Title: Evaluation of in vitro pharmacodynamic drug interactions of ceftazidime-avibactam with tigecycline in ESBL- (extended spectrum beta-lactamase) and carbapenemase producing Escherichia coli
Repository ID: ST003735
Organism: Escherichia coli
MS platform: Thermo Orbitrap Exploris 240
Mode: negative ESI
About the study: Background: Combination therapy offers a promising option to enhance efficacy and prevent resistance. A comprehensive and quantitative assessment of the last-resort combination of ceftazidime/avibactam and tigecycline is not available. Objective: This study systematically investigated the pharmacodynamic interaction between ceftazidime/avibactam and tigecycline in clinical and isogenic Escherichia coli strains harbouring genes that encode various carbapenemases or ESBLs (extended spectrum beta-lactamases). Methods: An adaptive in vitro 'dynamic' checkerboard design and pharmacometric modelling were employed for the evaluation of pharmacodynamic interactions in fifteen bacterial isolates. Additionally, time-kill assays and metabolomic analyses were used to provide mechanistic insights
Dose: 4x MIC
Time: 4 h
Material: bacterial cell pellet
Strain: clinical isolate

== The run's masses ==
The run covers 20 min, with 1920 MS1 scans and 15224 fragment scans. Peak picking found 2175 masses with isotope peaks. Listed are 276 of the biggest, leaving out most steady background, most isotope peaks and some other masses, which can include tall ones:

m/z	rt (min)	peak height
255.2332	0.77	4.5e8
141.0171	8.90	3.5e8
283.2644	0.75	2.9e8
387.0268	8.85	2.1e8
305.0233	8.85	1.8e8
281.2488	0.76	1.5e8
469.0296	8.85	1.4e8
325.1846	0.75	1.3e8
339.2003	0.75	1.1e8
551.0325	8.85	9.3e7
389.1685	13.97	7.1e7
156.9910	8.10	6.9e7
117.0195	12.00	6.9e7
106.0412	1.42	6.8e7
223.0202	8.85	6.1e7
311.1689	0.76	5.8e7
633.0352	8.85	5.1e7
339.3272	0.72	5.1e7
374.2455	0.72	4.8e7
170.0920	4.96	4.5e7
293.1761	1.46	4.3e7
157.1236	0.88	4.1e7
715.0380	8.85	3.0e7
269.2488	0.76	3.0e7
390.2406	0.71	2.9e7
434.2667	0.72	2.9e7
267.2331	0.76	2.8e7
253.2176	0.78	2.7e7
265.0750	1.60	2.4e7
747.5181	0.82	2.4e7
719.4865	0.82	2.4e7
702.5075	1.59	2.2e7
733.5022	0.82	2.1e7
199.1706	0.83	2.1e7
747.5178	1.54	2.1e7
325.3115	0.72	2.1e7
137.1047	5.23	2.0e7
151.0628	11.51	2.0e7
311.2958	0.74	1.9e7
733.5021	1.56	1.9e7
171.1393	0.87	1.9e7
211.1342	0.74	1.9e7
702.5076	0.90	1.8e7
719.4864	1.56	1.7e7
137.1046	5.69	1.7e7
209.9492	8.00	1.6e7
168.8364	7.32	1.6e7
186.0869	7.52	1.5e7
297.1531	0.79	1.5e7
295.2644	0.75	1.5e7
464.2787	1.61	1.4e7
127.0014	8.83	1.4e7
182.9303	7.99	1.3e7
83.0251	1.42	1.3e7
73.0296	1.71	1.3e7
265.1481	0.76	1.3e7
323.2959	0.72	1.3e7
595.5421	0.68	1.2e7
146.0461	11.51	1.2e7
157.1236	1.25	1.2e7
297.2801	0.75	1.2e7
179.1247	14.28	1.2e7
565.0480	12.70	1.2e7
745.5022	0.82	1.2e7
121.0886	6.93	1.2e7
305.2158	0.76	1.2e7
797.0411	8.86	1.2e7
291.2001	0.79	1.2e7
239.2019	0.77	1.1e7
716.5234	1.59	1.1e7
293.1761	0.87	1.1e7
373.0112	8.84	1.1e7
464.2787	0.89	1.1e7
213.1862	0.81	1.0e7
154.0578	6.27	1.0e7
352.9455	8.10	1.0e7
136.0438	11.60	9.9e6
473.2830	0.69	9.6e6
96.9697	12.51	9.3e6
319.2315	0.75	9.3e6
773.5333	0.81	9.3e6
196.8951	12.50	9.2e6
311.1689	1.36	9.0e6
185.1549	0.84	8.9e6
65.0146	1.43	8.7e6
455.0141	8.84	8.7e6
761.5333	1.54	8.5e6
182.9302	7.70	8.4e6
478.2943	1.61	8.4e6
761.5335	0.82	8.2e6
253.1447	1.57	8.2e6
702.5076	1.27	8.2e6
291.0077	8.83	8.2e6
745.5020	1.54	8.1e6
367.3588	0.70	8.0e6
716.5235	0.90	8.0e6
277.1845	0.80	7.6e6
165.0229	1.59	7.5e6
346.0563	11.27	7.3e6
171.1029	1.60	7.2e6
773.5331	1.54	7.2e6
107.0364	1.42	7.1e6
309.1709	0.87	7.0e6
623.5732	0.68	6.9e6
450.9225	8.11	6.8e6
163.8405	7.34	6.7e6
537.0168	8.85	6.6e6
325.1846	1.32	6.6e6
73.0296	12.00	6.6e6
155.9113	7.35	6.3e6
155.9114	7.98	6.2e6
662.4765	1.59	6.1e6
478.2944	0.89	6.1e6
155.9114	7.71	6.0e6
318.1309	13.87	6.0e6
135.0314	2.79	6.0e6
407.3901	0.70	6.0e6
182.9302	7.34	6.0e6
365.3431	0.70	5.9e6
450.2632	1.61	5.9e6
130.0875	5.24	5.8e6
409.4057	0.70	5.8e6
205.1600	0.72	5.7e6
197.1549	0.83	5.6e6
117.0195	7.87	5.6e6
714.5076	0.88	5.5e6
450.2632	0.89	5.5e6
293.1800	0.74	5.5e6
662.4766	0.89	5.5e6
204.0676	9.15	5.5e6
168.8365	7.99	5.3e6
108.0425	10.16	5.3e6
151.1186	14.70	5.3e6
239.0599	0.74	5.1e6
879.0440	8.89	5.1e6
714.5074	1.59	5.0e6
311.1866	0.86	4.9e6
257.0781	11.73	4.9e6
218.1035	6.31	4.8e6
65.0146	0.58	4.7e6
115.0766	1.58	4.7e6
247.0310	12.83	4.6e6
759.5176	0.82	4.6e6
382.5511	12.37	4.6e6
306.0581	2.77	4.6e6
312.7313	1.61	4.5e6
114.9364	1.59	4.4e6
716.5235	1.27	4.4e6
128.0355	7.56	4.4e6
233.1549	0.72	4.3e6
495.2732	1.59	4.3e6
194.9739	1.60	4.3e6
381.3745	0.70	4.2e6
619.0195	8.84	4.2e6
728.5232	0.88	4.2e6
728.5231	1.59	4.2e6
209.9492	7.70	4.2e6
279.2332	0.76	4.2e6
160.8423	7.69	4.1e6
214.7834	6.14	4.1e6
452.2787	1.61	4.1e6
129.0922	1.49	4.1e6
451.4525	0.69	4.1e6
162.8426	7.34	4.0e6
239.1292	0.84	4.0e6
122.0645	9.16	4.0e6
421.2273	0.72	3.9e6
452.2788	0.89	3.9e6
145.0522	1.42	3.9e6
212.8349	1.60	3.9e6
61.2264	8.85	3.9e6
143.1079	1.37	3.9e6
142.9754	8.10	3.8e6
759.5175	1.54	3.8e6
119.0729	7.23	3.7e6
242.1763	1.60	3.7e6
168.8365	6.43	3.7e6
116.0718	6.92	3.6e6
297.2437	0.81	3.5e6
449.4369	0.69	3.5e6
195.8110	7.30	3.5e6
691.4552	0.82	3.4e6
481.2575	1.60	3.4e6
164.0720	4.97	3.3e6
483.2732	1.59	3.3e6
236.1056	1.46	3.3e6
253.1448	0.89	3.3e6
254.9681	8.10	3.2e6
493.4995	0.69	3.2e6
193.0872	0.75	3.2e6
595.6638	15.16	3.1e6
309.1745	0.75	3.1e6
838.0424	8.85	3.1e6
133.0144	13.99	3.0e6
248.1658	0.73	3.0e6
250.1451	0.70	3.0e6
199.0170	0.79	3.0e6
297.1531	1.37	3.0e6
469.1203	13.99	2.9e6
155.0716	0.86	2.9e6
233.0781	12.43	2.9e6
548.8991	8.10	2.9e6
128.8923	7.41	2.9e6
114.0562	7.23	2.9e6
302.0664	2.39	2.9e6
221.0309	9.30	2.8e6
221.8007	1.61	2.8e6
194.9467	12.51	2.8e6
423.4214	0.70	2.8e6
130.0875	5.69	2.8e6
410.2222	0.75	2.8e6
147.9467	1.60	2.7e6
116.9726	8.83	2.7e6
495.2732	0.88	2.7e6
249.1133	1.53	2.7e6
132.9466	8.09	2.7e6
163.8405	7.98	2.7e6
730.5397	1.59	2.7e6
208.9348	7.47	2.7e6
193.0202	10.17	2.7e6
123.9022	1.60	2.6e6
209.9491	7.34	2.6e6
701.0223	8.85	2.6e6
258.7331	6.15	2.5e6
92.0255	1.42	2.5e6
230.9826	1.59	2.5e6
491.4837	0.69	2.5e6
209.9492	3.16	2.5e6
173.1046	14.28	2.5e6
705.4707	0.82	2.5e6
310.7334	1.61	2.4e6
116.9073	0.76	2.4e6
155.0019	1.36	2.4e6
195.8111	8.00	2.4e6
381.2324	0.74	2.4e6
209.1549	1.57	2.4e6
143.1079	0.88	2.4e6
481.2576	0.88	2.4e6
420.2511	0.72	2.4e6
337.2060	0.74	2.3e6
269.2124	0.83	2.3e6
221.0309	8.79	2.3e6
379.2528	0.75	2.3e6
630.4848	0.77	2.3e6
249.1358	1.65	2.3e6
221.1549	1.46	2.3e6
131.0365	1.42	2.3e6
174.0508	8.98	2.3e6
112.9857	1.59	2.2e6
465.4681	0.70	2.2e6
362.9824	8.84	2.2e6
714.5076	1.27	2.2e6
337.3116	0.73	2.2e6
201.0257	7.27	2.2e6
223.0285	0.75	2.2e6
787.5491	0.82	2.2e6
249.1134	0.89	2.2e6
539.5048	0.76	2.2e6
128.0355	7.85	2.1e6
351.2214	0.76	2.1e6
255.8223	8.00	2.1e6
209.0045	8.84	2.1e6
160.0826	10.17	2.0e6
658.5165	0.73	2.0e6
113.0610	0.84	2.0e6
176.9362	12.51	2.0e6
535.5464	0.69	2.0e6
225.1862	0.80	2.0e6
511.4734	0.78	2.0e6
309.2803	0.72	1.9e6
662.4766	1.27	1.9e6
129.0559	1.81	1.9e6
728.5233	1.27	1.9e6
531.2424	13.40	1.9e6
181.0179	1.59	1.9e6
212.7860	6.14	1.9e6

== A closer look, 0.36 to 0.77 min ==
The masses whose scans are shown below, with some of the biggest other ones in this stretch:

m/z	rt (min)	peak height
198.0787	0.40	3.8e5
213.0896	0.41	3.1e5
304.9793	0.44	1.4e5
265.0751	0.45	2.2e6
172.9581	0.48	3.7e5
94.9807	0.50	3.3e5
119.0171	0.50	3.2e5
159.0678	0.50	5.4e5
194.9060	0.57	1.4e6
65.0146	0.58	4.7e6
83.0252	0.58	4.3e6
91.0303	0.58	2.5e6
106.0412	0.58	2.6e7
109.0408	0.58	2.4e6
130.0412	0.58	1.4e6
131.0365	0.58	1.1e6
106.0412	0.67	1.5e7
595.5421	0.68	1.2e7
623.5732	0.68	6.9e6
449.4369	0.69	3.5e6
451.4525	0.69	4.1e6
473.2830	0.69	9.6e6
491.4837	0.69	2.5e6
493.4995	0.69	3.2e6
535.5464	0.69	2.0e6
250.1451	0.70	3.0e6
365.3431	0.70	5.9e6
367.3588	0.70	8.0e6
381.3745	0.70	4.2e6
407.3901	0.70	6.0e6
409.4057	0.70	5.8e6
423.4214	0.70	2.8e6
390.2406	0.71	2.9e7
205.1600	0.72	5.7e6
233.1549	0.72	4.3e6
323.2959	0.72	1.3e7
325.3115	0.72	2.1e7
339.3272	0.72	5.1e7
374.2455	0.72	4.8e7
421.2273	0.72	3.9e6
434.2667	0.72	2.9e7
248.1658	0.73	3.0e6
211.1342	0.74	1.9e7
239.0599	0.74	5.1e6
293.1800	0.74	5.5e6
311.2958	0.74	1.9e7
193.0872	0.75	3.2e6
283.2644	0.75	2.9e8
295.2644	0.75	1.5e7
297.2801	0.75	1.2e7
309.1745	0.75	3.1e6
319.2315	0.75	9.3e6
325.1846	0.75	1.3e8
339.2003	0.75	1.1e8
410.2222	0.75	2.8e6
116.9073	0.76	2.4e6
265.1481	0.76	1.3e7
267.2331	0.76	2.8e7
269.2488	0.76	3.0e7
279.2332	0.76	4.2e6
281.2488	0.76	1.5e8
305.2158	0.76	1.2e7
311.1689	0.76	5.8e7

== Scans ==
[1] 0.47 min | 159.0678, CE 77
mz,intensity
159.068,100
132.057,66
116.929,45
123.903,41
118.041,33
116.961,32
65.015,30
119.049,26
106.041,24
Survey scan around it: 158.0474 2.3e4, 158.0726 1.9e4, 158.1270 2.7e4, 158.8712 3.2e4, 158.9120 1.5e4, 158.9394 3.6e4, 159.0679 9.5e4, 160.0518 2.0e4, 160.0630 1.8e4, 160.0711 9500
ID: Likely formula C8H8N4 ([M-H]-, ion C8H7N4-). The spectrum may be mixed.
Peak formulas, by exact mass: 65.015 C3HN2- (C5H6N2 lost); 106.041 C5H4N3- (C3H3N lost); 118.041 C6H4N3- (C2H3N lost); 119.049 C6H5N3-•; 132.057 C7H6N3- (HCN lost); 159.068 precursor

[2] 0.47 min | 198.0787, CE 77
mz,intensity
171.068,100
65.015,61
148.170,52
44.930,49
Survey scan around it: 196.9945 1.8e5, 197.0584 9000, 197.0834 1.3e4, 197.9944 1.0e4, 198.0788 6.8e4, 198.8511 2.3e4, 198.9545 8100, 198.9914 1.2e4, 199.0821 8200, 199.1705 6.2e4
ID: Likely formula C10H9N5 ([M-H]-, ion C10H8N5-).
Peak formulas, by exact mass: 65.015 C3HN2-; 171.068 C9H7N4- (HCN lost)

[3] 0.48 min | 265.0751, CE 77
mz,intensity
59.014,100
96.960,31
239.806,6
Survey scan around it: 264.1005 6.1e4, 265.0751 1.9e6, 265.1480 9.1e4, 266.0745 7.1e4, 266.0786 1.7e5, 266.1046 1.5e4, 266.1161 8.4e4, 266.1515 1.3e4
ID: Best ion formula, uncertain: C10H17O6S-.
Peak formulas, by exact mass: 59.014 C2H3O2-; 96.960 HO4S-

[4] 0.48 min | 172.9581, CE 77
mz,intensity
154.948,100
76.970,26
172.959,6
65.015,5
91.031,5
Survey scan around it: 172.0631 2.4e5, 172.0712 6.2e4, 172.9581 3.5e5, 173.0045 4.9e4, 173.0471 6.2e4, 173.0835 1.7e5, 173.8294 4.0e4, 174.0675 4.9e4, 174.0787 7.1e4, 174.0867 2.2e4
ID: Best ion formula, uncertain: C2H5O5S2-. This scan alone may not settle the call.
Peak formulas, by exact mass: 76.970 CHO2S- (CH4O3S lost); 154.948 C2H3O4S2- (H2O lost); 172.959 precursor

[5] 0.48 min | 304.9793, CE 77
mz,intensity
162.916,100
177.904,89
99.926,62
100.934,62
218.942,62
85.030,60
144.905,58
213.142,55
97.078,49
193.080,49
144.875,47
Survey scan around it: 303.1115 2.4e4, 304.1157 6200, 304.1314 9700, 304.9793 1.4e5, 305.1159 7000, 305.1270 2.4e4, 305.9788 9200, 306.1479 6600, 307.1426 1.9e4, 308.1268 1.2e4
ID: Reads as inorganic or metal-containing ion.

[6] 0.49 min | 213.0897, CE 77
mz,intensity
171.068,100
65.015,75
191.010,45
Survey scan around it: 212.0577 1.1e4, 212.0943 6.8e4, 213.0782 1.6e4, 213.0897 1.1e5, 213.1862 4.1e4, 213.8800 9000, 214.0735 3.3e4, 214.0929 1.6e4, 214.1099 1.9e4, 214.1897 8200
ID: Likely formula C10H10N6 ([M-H]-, ion C10H9N6-).
Peak formulas, by exact mass: 65.015 C3HN2-; 171.068 C9H7N4- (CH2N2 lost)
Ranked candidates for C10H10N6 [M-H]-: Cc1ccc2nc(N)nc-2c2[nH]c(N)nc12: 0.26; parazoanthoxanthin A, Cc1c2nc(N)nc-2ccc2[nH]c(N)nc12: 0.06; N#CC1C(N)=NNC12Nc1ccccc1N2: 0.03; none of these: 0.65

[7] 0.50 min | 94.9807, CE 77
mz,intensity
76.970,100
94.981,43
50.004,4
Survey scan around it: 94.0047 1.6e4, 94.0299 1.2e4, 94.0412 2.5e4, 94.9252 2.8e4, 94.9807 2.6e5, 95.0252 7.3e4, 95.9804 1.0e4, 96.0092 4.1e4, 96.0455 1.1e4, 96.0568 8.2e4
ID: The ion is CH3O3S-. This scan alone may not settle the call.
Peak formulas, by exact mass: 76.970 CHO2S- (H2O lost); 94.981 precursor
Ranked candidates for CH4O3S [M-H]-: Methanesulfonic acid, CS(=O)(=O)O: 0.22; C=S(=O)(O)O: 0.03; none of these: 0.75

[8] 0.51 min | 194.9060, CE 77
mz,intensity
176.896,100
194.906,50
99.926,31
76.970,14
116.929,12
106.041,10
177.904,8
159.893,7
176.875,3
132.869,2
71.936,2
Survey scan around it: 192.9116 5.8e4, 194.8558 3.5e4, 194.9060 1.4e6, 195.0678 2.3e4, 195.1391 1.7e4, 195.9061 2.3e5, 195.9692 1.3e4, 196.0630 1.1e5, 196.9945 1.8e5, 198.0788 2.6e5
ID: Reads as inorganic or metal-containing ion.

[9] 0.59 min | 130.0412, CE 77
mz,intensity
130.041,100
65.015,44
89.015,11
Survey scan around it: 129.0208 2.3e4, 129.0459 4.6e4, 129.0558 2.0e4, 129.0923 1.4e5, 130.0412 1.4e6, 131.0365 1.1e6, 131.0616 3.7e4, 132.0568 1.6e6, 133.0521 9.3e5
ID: Likely formula C7H5N3 ([M-H]-, ion C7H4N3-).
Peak formulas, by exact mass: 65.015 C3HN2- (C4H3N lost); 130.041 precursor
Ranked candidates for C7H5N3 [M-H]-: 2-methylprop-1-ene-1,1,3-tricarbonitrile, CC(CC#N)=C(C#N)C#N: 0.26; 2-(1,3-dihydropyrrol-2-ylidene)propanedinitrile, N#CC(C#N)=C1CC=CN1: 0.04; Cc1[nH]c(C#N)cc1C#N (in silico): 0.03; (4-iminocyclohexa-2,5-dien-1-ylidene)cyanamide, N#CN=C1C=CC(=N)C=C1: 0.03; none of these: 0.64

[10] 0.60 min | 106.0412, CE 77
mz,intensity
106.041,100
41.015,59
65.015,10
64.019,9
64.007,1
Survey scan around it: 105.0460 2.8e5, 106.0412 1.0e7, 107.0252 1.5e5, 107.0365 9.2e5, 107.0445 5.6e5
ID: Likely formula C5H5N3 ([M-H]-, ion C5H4N3-).
Peak formulas, by exact mass: 64.019 C4H2N- (CH2N2 lost); 65.015 C3HN2- (C2H3N lost); 106.041 precursor
Ranked candidates for C5H5N3 [M-H]-: 5-ethynyl-1H-imidazol-2-amine, C#Cc1cnc(N)[nH]1: 0.11; CC(CC#N)=NC#N (in silico): 0.04; none of these: 0.85

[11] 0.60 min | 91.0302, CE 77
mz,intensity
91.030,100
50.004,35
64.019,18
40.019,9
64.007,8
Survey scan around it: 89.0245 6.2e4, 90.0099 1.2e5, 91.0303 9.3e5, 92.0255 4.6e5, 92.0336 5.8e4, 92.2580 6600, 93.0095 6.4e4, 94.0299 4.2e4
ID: The ion is C5H3N2-.
Peak formulas, by exact mass: 50.004 C3N- (C2H3N lost); 64.007 C3N2-•; 64.019 C4H2N- (HCN lost); 91.030 precursor

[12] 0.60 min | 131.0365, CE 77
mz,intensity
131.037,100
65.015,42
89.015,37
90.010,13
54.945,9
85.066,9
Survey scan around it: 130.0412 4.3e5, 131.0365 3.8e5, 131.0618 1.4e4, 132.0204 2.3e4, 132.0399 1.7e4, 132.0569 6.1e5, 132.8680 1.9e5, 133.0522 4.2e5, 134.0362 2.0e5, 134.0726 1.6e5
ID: The ion is C6H3N4-. Likely class: Organonitrogen compounds.
Peak formulas, by exact mass: 65.015 C3HN2- (C3H2N2 lost); 90.010 C4N3- (C2H3N lost); 131.037 precursor

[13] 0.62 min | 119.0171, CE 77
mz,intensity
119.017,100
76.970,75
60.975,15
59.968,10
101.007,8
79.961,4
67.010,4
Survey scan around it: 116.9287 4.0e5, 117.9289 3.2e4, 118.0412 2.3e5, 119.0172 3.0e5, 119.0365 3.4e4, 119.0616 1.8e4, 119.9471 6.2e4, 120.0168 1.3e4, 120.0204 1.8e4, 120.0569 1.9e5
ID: Best ion formula, uncertain: C4H7O2S-.
Peak formulas, by exact mass: 60.975 CHOS- (C3H6O lost); 76.970 CHO2S- (C3H6 lost); 101.007 C4H5OS- (H2O lost); 119.017 precursor

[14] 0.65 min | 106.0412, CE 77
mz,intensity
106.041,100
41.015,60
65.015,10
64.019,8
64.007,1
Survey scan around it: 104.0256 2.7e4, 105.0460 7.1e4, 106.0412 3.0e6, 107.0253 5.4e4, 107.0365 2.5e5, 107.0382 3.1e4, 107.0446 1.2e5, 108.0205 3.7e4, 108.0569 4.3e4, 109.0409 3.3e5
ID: Likely formula C5H5N3 ([M-H]-, ion C5H4N3-).
Peak formulas, by exact mass: 64.019 C4H2N- (CH2N2 lost); 65.015 C3HN2- (C2H3N lost); 106.041 precursor
Ranked candidates for C5H5N3 [M-H]-: 5-ethynyl-1H-imidazol-2-amine, C#Cc1cnc(N)[nH]1: 0.11; CC(CC#N)=NC#N (in silico): 0.04; none of these: 0.85

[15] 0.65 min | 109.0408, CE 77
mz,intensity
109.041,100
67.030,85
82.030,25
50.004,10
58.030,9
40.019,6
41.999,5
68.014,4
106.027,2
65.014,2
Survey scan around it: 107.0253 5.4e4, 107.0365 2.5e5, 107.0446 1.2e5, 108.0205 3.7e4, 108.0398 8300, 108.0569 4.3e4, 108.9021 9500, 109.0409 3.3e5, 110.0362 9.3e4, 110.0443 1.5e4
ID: Likely formula C5H6N2O ([M-H]-, ion C5H5N2O-).
Peak formulas, by exact mass: 40.019 C2H2N- (C3H3NO lost); 41.999 CNO- (C4H5N lost); 50.004 C3N- (C2H5NO lost); 67.030 C3H3N2- (C2H2O lost); 68.014 C3H2NO- (C2H3N lost); 82.030 C4H4NO- (HCN lost); 109.041 precursor
Ranked candidates for C5H6N2O [M-H]-: N-[(Z)-2-cyanoethenyl]acetamide, CC(=O)NC=CC#N: 0.31; N-(1-cyanoethenyl)acetamide, C=C(C#N)NC(C)=O: 0.08; none of these: 0.61

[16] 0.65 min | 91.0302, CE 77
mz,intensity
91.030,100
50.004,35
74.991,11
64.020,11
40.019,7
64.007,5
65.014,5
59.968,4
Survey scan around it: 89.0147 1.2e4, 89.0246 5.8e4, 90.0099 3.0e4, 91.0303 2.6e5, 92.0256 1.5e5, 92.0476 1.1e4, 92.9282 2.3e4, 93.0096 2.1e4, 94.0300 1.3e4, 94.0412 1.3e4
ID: The ion is C5H3N2-.
Peak formulas, by exact mass: 50.004 C3N- (C2H3N lost); 64.007 C3N2-•; 64.020 C4H2N- (HCN lost); 65.014 C3HN2- (C2H2 lost); 91.030 precursor

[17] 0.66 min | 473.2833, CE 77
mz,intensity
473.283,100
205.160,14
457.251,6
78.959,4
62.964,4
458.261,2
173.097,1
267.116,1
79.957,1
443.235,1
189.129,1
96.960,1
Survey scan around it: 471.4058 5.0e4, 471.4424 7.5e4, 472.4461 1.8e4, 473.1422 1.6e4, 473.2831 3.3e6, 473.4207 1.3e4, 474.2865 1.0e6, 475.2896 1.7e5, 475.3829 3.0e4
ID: Likely formula C28H43O4P ([M-H]-, ion C28H42O4P-). Likely class: Organic phosphoric acids and derivatives.
Peak formulas, by exact mass: 78.959 O3P-; 173.097 C12H13O-; 189.129 C13H17O-; 205.160 C14H21O-; 267.116 C14H20O3P-; 443.235 C26H36O4P- (C2H6 lost); 457.251 C27H38O4P- (CH4 lost); 458.261 C27H39O4P-•; 473.283 precursor
Ranked candidates for C28H43O4P [M-H]-: bis(2,4-ditert-butylphenyl) hydrogen phosphate, CC(C)(C)c1ccc(OP(=O)(O)Oc2ccc(C(C)(C)C)cc2C(C)(C)C)c(C(C)(C)C)c1: 0.46; bis(3,5-ditert-butyl-4-hydroxyphenyl)phosphinic acid, CC(C)(C)c1cc(P(=O)(O)c2cc(C(C)(C)C)c(O)c(C(C)(C)C)c2)cc(C(C)(C)C)c1O: 0.09; CC(C)(C)CC(C)(C)c1ccc(OP(=O)(O)Oc2ccc(C(C)(C)CC(C)(C)C)cc2)cc1: 0.06; bis(3,5-ditert-butylphenyl) hydrogen phosphate, CC(C)(C)c1cc(OP(=O)(O)Oc2cc(C(C)(C)C)cc(C(C)(C)C)c2)cc(C(C)(C)C)c1: 0.03; none of these: 0.36

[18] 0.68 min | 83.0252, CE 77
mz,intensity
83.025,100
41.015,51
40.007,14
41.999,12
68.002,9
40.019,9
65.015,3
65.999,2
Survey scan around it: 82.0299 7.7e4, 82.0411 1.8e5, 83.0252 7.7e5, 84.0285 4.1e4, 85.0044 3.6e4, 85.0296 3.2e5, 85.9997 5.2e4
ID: Likely formula C3H4N2O ([M-H]-, ion C3H3N2O-).
Peak formulas, by exact mass: 40.019 C2H2N- (HNCO lost); 41.999 CNO- (C2H3N lost); 65.015 C3HN2- (H2O lost); 65.999 C3NO- (NH3 lost); 68.002 C2N2O-•; 83.025 precursor
Ranked candidates for C3H4N2O [M-H]-: N-cyanoacetamide, CC(=O)NC#N: 0.25; none of these: 0.75

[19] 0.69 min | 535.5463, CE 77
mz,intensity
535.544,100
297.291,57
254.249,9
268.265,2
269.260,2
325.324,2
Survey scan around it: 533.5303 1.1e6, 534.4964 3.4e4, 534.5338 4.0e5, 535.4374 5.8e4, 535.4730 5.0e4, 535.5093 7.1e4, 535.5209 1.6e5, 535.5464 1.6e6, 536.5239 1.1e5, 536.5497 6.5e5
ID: Best ion formula, uncertain: C36H71O2-.

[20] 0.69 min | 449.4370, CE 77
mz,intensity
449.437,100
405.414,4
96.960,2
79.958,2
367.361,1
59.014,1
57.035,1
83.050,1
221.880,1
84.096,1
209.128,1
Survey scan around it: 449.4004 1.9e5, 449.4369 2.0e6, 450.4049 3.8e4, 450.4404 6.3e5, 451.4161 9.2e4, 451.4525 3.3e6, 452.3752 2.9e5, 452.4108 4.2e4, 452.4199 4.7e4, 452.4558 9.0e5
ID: The ion is C30H57O2-. This scan alone may not settle the call.

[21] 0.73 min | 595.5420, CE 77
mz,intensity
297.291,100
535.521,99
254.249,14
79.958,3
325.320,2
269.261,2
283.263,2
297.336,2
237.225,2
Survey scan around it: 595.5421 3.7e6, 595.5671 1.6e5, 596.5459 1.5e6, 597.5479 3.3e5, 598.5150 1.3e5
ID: The ion is C36H71N2O4-.
Peak formulas, by exact mass: 254.249 C16H32NO-; 297.291 C18H37N2O-; 535.521 C34H67N2O2- (C2H4O2 lost)

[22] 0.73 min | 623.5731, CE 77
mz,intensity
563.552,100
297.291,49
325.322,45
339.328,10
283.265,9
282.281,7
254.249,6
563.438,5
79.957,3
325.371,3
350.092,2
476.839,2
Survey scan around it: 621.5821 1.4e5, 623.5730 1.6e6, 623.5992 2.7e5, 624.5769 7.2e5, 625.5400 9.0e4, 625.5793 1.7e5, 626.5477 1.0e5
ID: The ion is C38H75N2O4-.
Peak formulas, by exact mass: 254.249 C16H32NO-; 282.281 C18H36NO-; 283.265 C18H35O2-; 297.291 C18H37N2O-; 325.322 C20H41N2O-; 339.328 C22H43O2-; 563.552 C36H71N2O2- (C2H4O2 lost)

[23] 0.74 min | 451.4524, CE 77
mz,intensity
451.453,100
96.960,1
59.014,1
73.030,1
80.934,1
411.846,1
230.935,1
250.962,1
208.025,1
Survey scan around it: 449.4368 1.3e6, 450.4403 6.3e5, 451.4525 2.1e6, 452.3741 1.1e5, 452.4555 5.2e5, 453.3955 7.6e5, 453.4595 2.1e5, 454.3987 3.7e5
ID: Best ion formula, uncertain: C30H59O2-.

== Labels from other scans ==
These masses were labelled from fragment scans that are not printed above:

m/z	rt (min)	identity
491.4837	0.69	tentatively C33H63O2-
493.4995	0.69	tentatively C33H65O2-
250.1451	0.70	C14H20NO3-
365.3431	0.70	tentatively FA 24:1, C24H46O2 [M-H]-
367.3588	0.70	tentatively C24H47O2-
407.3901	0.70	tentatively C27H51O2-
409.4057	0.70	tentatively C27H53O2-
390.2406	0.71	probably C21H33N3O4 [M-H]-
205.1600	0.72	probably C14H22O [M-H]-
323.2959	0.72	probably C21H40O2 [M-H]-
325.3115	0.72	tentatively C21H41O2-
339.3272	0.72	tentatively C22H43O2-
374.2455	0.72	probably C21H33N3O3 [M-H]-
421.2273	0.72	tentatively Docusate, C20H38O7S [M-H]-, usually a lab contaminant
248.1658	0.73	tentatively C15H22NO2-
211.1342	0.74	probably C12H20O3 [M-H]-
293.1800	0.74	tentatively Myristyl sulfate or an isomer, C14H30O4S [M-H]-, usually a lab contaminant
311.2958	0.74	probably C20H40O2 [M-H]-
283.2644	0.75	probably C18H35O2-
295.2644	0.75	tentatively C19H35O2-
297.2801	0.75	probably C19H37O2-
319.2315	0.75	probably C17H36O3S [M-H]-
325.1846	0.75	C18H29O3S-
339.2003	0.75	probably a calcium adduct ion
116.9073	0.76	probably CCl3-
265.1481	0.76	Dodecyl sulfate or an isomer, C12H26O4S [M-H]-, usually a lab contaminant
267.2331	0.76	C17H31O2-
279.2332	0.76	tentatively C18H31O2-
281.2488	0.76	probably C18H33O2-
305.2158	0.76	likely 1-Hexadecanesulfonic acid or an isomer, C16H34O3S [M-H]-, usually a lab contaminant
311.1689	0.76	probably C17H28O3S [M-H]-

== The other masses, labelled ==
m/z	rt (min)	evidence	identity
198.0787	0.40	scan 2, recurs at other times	probably C10H9N5 [M-H]- (perhaps background, or a peak's tail)
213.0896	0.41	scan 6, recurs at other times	probably C10H10N6 [M-H]- (perhaps background, or a peak's tail)
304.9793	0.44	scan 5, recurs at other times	probably an inorganic or metal-containing ion (perhaps background, or a peak's tail)
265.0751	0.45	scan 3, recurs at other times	tentatively C10H17O6S- (perhaps background, or a peak's tail)
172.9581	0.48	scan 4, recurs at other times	tentatively C2H5O5S2- (perhaps background, or a peak's tail)
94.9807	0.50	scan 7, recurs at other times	probably CH3O3S- (perhaps background, or a peak's tail)
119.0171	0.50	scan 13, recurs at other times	tentatively C4H7O2S- (perhaps background, or a peak's tail)
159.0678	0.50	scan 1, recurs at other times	probably C8H8N4 [M-H]- (the spectrum may be mixed) (perhaps background, or a peak's tail)
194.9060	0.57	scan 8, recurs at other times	probably an inorganic or metal-containing ion (perhaps background, or a peak's tail)
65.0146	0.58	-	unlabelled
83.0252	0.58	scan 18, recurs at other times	probably C3H4N2O [M-H]- (perhaps background, or a peak's tail)
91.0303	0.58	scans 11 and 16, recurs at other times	C5H3N2- (perhaps background, or a peak's tail)
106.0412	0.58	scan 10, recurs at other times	probably C5H5N3 [M-H]- (perhaps background, or a peak's tail)
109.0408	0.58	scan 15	probably C5H6N2O [M-H]-
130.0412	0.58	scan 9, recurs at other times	probably C7H5N3 [M-H]- (perhaps background, or a peak's tail)
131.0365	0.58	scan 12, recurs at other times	C6H3N4- (perhaps background, or a peak's tail)
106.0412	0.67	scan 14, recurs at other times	probably C5H5N3 [M-H]- (perhaps background, or a peak's tail)
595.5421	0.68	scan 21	C36H71N2O4-
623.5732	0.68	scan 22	C38H75N2O4-
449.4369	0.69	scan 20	probably C30H57O2-
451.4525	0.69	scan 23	tentatively C30H59O2-
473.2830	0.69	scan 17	probably C28H43O4P [M-H]-
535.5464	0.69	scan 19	tentatively C36H71O2-
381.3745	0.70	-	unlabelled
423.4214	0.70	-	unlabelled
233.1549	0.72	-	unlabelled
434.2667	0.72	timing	probably [M+CH3COO]- of the molecule that gives 374.2455 (C21H33N3O3)
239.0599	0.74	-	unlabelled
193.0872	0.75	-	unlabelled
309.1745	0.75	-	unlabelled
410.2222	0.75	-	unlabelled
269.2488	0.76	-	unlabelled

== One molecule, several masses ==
- At 0.72 min, 2 masses probably come from one molecule, C21H33N3O3: 374.2455 [M-H]- and 434.2667 [M+CH3COO]-.